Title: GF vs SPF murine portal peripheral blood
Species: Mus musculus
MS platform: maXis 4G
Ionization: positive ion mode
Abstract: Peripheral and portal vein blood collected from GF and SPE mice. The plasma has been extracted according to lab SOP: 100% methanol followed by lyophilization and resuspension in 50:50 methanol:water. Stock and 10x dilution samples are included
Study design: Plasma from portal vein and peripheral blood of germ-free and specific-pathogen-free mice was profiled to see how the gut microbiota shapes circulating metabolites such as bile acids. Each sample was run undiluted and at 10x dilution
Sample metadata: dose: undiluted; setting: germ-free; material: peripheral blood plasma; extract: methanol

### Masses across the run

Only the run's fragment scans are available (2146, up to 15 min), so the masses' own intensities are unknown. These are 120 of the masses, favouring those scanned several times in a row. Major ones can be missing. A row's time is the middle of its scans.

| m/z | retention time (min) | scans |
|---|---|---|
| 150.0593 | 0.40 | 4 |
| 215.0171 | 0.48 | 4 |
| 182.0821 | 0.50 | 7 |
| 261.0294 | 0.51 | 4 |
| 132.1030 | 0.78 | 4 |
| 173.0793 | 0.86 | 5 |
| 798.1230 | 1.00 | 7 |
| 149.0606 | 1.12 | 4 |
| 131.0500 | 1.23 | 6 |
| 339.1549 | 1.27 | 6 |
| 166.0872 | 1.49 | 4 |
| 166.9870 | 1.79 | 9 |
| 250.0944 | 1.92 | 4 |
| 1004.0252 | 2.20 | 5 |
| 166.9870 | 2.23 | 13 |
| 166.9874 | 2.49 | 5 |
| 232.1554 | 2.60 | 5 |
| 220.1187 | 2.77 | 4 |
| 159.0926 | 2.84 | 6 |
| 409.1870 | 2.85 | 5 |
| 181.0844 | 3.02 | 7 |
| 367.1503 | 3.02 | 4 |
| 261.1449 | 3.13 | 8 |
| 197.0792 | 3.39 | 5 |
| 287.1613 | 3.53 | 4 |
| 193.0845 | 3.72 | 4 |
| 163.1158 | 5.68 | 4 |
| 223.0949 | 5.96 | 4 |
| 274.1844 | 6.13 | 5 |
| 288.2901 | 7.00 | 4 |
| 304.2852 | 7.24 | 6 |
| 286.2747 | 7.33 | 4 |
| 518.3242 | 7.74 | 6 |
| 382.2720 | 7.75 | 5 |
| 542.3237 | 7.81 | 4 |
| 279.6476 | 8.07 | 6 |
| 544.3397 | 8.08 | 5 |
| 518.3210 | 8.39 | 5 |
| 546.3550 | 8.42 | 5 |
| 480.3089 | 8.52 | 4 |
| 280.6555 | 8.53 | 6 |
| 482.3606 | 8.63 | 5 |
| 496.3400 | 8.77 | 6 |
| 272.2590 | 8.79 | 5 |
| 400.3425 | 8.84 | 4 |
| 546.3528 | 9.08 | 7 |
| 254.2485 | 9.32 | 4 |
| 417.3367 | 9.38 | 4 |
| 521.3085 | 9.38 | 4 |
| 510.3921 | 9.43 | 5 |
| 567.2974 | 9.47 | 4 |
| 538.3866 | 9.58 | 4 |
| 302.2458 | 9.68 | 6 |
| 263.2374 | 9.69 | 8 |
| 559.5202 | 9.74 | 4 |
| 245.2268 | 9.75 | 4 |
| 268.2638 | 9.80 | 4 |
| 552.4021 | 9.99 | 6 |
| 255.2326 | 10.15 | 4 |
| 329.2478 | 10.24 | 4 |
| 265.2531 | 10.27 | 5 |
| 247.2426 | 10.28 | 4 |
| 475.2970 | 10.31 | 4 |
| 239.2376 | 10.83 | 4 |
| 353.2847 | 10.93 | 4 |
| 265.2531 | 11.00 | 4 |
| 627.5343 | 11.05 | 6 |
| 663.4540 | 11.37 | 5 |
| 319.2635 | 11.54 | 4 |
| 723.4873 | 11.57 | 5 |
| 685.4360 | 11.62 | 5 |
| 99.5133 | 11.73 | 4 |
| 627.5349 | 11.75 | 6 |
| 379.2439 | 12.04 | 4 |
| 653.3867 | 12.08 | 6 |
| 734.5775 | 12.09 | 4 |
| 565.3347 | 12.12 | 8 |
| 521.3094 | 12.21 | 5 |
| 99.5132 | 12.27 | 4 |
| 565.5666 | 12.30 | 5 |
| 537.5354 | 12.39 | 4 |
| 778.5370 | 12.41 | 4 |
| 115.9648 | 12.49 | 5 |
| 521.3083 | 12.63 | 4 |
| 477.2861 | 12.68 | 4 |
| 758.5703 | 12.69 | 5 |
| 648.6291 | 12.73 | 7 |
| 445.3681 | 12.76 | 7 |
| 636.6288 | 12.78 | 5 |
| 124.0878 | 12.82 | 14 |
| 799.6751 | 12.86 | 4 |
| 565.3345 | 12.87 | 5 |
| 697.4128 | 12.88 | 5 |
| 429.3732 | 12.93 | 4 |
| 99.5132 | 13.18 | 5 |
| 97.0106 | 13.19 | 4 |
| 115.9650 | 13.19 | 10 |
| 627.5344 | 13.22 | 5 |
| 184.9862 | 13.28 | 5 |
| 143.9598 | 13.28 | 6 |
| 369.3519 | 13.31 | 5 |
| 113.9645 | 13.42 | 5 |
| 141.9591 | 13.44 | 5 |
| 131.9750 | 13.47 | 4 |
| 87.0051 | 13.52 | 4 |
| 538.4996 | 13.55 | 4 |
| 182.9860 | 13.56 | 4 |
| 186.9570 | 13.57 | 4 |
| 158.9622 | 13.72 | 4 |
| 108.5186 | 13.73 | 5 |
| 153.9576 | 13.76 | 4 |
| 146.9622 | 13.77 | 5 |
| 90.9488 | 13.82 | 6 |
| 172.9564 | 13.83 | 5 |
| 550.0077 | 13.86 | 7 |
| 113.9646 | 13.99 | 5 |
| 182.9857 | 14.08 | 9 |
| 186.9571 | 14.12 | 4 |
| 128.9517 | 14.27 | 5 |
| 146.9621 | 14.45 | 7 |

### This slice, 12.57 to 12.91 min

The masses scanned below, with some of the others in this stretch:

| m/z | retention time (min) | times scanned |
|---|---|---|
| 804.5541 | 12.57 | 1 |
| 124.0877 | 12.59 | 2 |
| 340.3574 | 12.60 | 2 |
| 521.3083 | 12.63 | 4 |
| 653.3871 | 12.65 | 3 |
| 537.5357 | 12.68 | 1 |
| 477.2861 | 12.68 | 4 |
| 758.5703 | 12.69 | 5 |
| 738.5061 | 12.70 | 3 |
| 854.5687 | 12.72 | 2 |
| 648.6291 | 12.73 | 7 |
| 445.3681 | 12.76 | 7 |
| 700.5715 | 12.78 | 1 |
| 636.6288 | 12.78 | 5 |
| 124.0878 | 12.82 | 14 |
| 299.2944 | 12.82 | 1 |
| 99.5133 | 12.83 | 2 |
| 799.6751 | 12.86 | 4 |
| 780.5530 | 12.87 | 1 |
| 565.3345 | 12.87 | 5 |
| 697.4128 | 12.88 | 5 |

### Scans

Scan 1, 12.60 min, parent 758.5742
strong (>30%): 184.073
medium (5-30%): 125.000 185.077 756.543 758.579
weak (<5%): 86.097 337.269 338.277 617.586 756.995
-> phosphatidylcholine; PC 34:2; C42H80NO8P; [M+H]+.
Peak assignments: 86.097: C5H12N+ | 125.000: C2H6O4P+ | 184.073: C5H15NO4P+ | 758.579: precursor

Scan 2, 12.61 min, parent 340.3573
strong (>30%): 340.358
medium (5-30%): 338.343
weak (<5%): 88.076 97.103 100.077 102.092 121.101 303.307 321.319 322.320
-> Ion C22H46NO+, likely [M+H]+ of C22H45NO; structure open.

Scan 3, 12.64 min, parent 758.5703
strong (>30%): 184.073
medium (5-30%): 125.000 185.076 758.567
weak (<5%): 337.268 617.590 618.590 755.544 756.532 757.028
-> phosphatidylcholine; PC 34:2; C42H80NO8P; [M+H]+.
Peak assignments: 125.000: C2H6O4P+ | 184.073: C5H15NO4P+ | 617.590: C41H77O3+ | 758.567: precursor

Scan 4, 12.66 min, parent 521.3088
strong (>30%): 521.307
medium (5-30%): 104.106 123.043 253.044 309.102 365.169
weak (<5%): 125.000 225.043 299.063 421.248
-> Ion formula probably C27H46NaO8+. The call may need more than this one scan.

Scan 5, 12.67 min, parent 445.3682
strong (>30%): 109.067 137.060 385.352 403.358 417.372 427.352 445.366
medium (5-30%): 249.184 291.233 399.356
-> Ion formula probably C29H49O3+.

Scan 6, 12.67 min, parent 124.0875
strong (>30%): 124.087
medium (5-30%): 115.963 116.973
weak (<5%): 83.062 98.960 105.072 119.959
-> Ion formula probably C6H10N3+. This scan alone may not settle the call.

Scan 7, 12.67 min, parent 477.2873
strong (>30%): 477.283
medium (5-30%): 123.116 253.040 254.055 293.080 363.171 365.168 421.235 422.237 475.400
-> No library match. Formula: undetermined.

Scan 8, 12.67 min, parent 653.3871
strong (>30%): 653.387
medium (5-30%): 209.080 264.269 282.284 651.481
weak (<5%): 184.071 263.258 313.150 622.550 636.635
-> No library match. Formula: undetermined.

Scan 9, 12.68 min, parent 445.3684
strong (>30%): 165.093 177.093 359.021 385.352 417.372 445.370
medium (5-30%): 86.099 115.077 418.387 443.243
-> Ion formula probably C29H49O3+.

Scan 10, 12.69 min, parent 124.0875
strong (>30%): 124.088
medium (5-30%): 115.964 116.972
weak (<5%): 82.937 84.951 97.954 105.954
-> Ion formula probably C6H10N3+.

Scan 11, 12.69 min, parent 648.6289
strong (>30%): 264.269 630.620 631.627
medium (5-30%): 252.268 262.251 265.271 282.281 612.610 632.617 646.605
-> Cer 18:1;O2/24:1, C42H81NO3, [M+H]+; ceramide by its class-specific fragments.
Peak assignments: 252.268: C17H34N+ | 264.269: C18H34N+ | 282.281: C18H36NO+ | 612.610: C42H78NO+ (2 H2O lost) | 630.620: C42H80NO2+ (H2O lost)

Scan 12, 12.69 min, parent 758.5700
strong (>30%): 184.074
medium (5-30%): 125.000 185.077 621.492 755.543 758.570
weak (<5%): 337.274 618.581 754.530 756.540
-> Fragments are those of a phosphatidylcholine. Mass fits PC 34:2, C42H80NO8P, as [M+H]+. Only the total of carbons and double bonds is known.
Peak assignments: 125.000: C2H6O4P+ | 184.074: C5H15NO4P+ | 758.570: precursor

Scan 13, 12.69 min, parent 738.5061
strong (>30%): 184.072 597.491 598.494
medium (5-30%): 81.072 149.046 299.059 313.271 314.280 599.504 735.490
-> The ion is C41H73NO8P+. Estimated probability 0.97.
Peak assignments: 149.046: C5H9O5+ | 597.491: C39H65O4+ | 598.494: C35H69NO4P+

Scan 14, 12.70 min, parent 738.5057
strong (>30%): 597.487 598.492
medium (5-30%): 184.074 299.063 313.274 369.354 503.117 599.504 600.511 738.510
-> Ion formula probably C41H73NO8P+. Estimated probability 0.83. Class: Glycerophospholipids.
Peak assignments: 184.074: C5H15NO4P+ | 313.274: C19H37O3+ | 369.354: C27H45+ | 599.504: C39H67O4+ | 738.510: precursor

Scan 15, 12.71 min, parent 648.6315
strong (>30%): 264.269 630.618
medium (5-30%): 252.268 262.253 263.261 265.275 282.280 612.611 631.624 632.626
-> [M+H]+ of Cer 18:1;O2/24:1, C42H81NO3 (rule-based lipid annotation).
Peak assignments: 252.268: C17H34N+ | 262.253: C18H32N+ | 264.269: C18H34N+ | 282.280: C18H36NO+ | 612.611: C42H78NO+ (2 H2O lost) | 630.618: C42H80NO2+ (H2O lost)

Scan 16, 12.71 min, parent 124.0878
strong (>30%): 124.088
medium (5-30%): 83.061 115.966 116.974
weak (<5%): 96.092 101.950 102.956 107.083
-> Ion formula probably C6H10N3+. This scan alone may not settle the call.

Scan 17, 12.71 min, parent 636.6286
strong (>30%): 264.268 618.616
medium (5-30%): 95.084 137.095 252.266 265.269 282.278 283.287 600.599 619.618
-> The fragments point to ceramide: Cer 18:1;O2/23:0, C41H81NO3, [M+H]+.
Peak assignments: 264.268: C18H34N+

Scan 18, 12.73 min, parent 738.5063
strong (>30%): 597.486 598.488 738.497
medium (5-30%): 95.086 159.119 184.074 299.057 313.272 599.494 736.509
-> Ion formula probably C41H73NO8P+.

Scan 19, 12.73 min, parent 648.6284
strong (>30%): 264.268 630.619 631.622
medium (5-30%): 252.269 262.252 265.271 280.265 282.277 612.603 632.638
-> ceramide; Cer 18:1;O2/24:1; C42H81NO3; [M+H]+.
Peak assignments: 252.269: C17H34N+ | 262.252: C18H32N+ | 264.268: C18H34N+ | 280.265: C18H34NO+ | 630.619: C42H80NO2+ (H2O lost)

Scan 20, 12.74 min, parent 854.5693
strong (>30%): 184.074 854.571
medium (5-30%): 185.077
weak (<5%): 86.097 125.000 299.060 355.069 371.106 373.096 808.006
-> PC 42:10, C50H80NO8P, [M+H]+; phosphatidylcholine by its class-specific fragments.
Peak assignments: 86.097: C5H12N+ | 125.000: C2H6O4P+ | 184.074: C5H15NO4P+ | 854.571: precursor

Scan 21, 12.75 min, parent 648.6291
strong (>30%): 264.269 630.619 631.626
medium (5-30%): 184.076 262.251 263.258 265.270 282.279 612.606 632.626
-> Level 3: Cer 18:1;O2/24:1 | C42H81NO3 | [M+H]+.
Peak assignments: 264.269: C18H34N+ | 282.279: C18H36NO+ | 612.606: C42H78NO+ (2 H2O lost) | 630.619: C42H80NO2+ (H2O lost)

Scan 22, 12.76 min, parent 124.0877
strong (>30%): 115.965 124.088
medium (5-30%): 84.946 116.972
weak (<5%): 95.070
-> Ion formula probably C6H10N3+. This scan alone may not settle the call.

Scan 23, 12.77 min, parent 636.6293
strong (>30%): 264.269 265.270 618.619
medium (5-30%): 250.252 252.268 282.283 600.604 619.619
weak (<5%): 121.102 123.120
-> Fragments are those of a ceramide. Mass fits Cer 18:1;O2/23:0, C41H81NO3, as [M+H]+.
Peak assignments: 121.102: C9H13+ | 250.252: C17H32N+ | 252.268: C17H34N+ | 264.269: C18H34N+ | 282.283: C18H36NO+ | 618.619: C41H80NO2+ (H2O lost)

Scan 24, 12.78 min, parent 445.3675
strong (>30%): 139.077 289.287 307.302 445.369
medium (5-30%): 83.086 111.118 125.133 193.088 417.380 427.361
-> The ion is C29H49O3+. Estimated probability 0.98.
Possible structures for C29H48O3 [M+H]+ (probability): CC(=CCC1=C(C)C(=O)C2(C)OC2(C)C1=O)CCCC(C)CCCC(C)CCCC(C)C 7% | Cc1c(C)c2c(c(C=O)c1O)CCC(C)(CCCC(C)CCCC(C)CCCC(C)C)O2 4% | not listed 89%
Peak assignments: 83.086: C6H11+ | 111.118: C8H15+ | 125.133: C9H17+ | 139.077: C8H11O2+ | 193.088: C11H13O3+ | 307.302: C21H39O+ | 427.361: C29H47O2+ (H2O lost) | 445.369: precursor

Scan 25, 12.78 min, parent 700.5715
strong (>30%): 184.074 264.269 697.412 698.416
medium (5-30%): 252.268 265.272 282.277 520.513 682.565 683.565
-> [M+H]+ of HexCer 18:1;O2/16:0, C40H77NO8 (rule-based lipid annotation). Double-bond positions are not determined.
Peak assignments: 252.268: C17H34N+ | 264.269: C18H34N+ | 520.513: C34H66NO2+ | 682.565: C40H76NO7+ (H2O lost)

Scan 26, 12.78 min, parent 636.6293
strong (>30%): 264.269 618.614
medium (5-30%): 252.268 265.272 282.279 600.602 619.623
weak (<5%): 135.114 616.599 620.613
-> [M+H]+ of Cer 18:1;O2/23:0, C41H81NO3 (rule-based lipid annotation).
Peak assignments: 252.268: C17H34N+ | 264.269: C18H34N+ | 282.279: C18H36NO+

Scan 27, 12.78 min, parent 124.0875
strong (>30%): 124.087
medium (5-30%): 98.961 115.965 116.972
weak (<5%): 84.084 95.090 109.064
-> Ion formula probably C6H10N3+.

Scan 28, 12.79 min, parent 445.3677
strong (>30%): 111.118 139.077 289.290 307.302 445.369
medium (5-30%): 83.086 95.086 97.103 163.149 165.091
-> The ion is C29H49O3+. This scan alone may not settle the call. Estimated probability 0.93.
Peak assignments: 83.086: C6H11+ | 95.086: C7H11+ | 97.103: C7H13+ | 111.118: C8H15+ | 139.077: C8H11O2+ | 163.149: C12H19+ | 165.091: C10H13O2+ | 289.290: C21H37+ | 307.302: C21H39O+ | 445.369: precursor

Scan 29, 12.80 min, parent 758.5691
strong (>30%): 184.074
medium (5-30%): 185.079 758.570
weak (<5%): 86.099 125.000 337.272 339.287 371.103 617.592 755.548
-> phosphatidylcholine; PC 34:2; C42H80NO8P; [M+H]+. Sum composition; the individual chains are not resolved.
Peak assignments: 184.074: C5H15NO4P+ | 758.570: precursor

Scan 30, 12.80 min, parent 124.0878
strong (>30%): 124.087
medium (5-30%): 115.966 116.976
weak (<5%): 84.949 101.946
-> Likely inorganic or metal-containing ion. This scan alone may not settle the call. Estimated probability 0.75.

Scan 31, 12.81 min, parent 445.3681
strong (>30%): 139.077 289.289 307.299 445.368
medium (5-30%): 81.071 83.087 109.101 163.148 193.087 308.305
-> Ion C29H49O3+, likely [M+H]+ of C29H48O3; structure open. Estimated probability 0.74.
Peak assignments: 81.071: C6H9+ | 83.087: C6H11+ | 109.101: C8H13+ | 139.077: C8H11O2+ | 163.148: C12H19+ | 193.087: C11H13O3+ | 289.289: C21H37+ | 307.299: C21H39O+ | 445.368: precursor

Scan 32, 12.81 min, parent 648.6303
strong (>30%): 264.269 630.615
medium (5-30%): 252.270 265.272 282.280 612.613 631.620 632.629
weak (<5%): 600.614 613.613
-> [M+H]+ of Cer 18:1;O2/24:1, C42H81NO3 (rule-based lipid annotation).
Peak assignments: 252.270: C17H34N+ | 264.269: C18H34N+ | 282.280: C18H36NO+ | 612.613: C42H78NO+ (2 H2O lost)

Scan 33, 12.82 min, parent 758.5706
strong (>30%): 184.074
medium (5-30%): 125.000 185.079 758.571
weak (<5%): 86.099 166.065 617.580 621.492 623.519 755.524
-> Lipid: PC 34:2 (C42H80NO8P, [M+H]+).
Peak assignments: 125.000: C2H6O4P+ | 184.074: C5H15NO4P+ | 758.571: precursor

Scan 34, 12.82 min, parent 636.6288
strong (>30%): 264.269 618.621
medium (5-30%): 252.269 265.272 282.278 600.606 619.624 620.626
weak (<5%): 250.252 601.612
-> The fragments point to ceramide: Cer 18:1;O2/23:0, C41H81NO3, [M+H]+. Double-bond positions are not determined.
Peak assignments: 252.269: C17H34N+ | 264.269: C18H34N+ | 600.606: C41H78NO+ (2 H2O lost) | 618.621: C41H80NO2+ (H2O lost)

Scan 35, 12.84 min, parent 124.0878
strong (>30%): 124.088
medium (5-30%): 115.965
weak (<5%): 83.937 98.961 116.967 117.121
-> Likely inorganic or metal-containing ion. This scan alone may not settle the call. Estimated probability 0.74.

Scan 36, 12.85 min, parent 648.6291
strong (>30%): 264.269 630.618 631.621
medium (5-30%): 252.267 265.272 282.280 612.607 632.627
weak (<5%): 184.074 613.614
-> Level 3: Cer 18:1;O2/24:1 | C42H81NO3 | [M+H]+.
Peak assignments: 264.269: C18H34N+ | 282.280: C18H36NO+ | 612.607: C42H78NO+ (2 H2O lost) | 630.618: C42H80NO2+ (H2O lost)

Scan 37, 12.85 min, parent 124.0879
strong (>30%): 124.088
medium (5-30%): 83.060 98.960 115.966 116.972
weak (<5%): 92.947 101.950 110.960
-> Ion formula probably C6H10N3+.

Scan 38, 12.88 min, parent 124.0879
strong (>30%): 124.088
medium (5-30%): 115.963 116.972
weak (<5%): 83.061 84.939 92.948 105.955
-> Ion formula probably C6H10N3+.

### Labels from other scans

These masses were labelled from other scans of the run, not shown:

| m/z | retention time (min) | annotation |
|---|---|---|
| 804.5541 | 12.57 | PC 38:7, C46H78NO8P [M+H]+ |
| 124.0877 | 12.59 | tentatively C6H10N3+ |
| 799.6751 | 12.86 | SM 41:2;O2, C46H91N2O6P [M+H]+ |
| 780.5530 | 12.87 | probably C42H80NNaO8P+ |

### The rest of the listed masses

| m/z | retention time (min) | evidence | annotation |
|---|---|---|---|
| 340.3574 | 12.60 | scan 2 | probably C22H45NO [M+H]+ |
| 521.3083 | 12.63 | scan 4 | tentatively C27H46NaO8+, in a PEG-type series, so probably a contaminant |
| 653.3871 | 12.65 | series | probably an ethoxylated polymer, in a series with steps of C2H4O |
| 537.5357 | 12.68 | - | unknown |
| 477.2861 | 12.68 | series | probably an ethoxylated polymer, in a series with steps of C2H4O |
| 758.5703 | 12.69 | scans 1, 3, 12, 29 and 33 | PC 34:2, C42H80NO8P [M+H]+ |
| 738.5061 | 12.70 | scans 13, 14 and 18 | C41H73NO8P+ |
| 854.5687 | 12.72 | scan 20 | PC 42:10, C50H80NO8P [M+H]+ |
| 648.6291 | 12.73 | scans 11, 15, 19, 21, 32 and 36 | Cer 18:1;O2/24:1, C42H81NO3 [M+H]+ |
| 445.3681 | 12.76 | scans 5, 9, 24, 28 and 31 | probably C29H48O3 [M+H]+ |
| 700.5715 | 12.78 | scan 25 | HexCer 18:1;O2/16:0, C40H77NO8 [M+H]+ |
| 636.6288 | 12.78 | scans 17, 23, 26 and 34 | Cer 18:1;O2/23:0, C41H81NO3 [M+H]+ |
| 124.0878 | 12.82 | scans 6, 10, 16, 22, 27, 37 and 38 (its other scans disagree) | tentatively C6H10N3+ |
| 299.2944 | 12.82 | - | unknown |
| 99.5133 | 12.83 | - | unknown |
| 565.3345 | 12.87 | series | probably an ethoxylated polymer, in a series with steps of C2H4O |
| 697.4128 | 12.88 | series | probably an ethoxylated polymer, in a series with steps of C2H4O |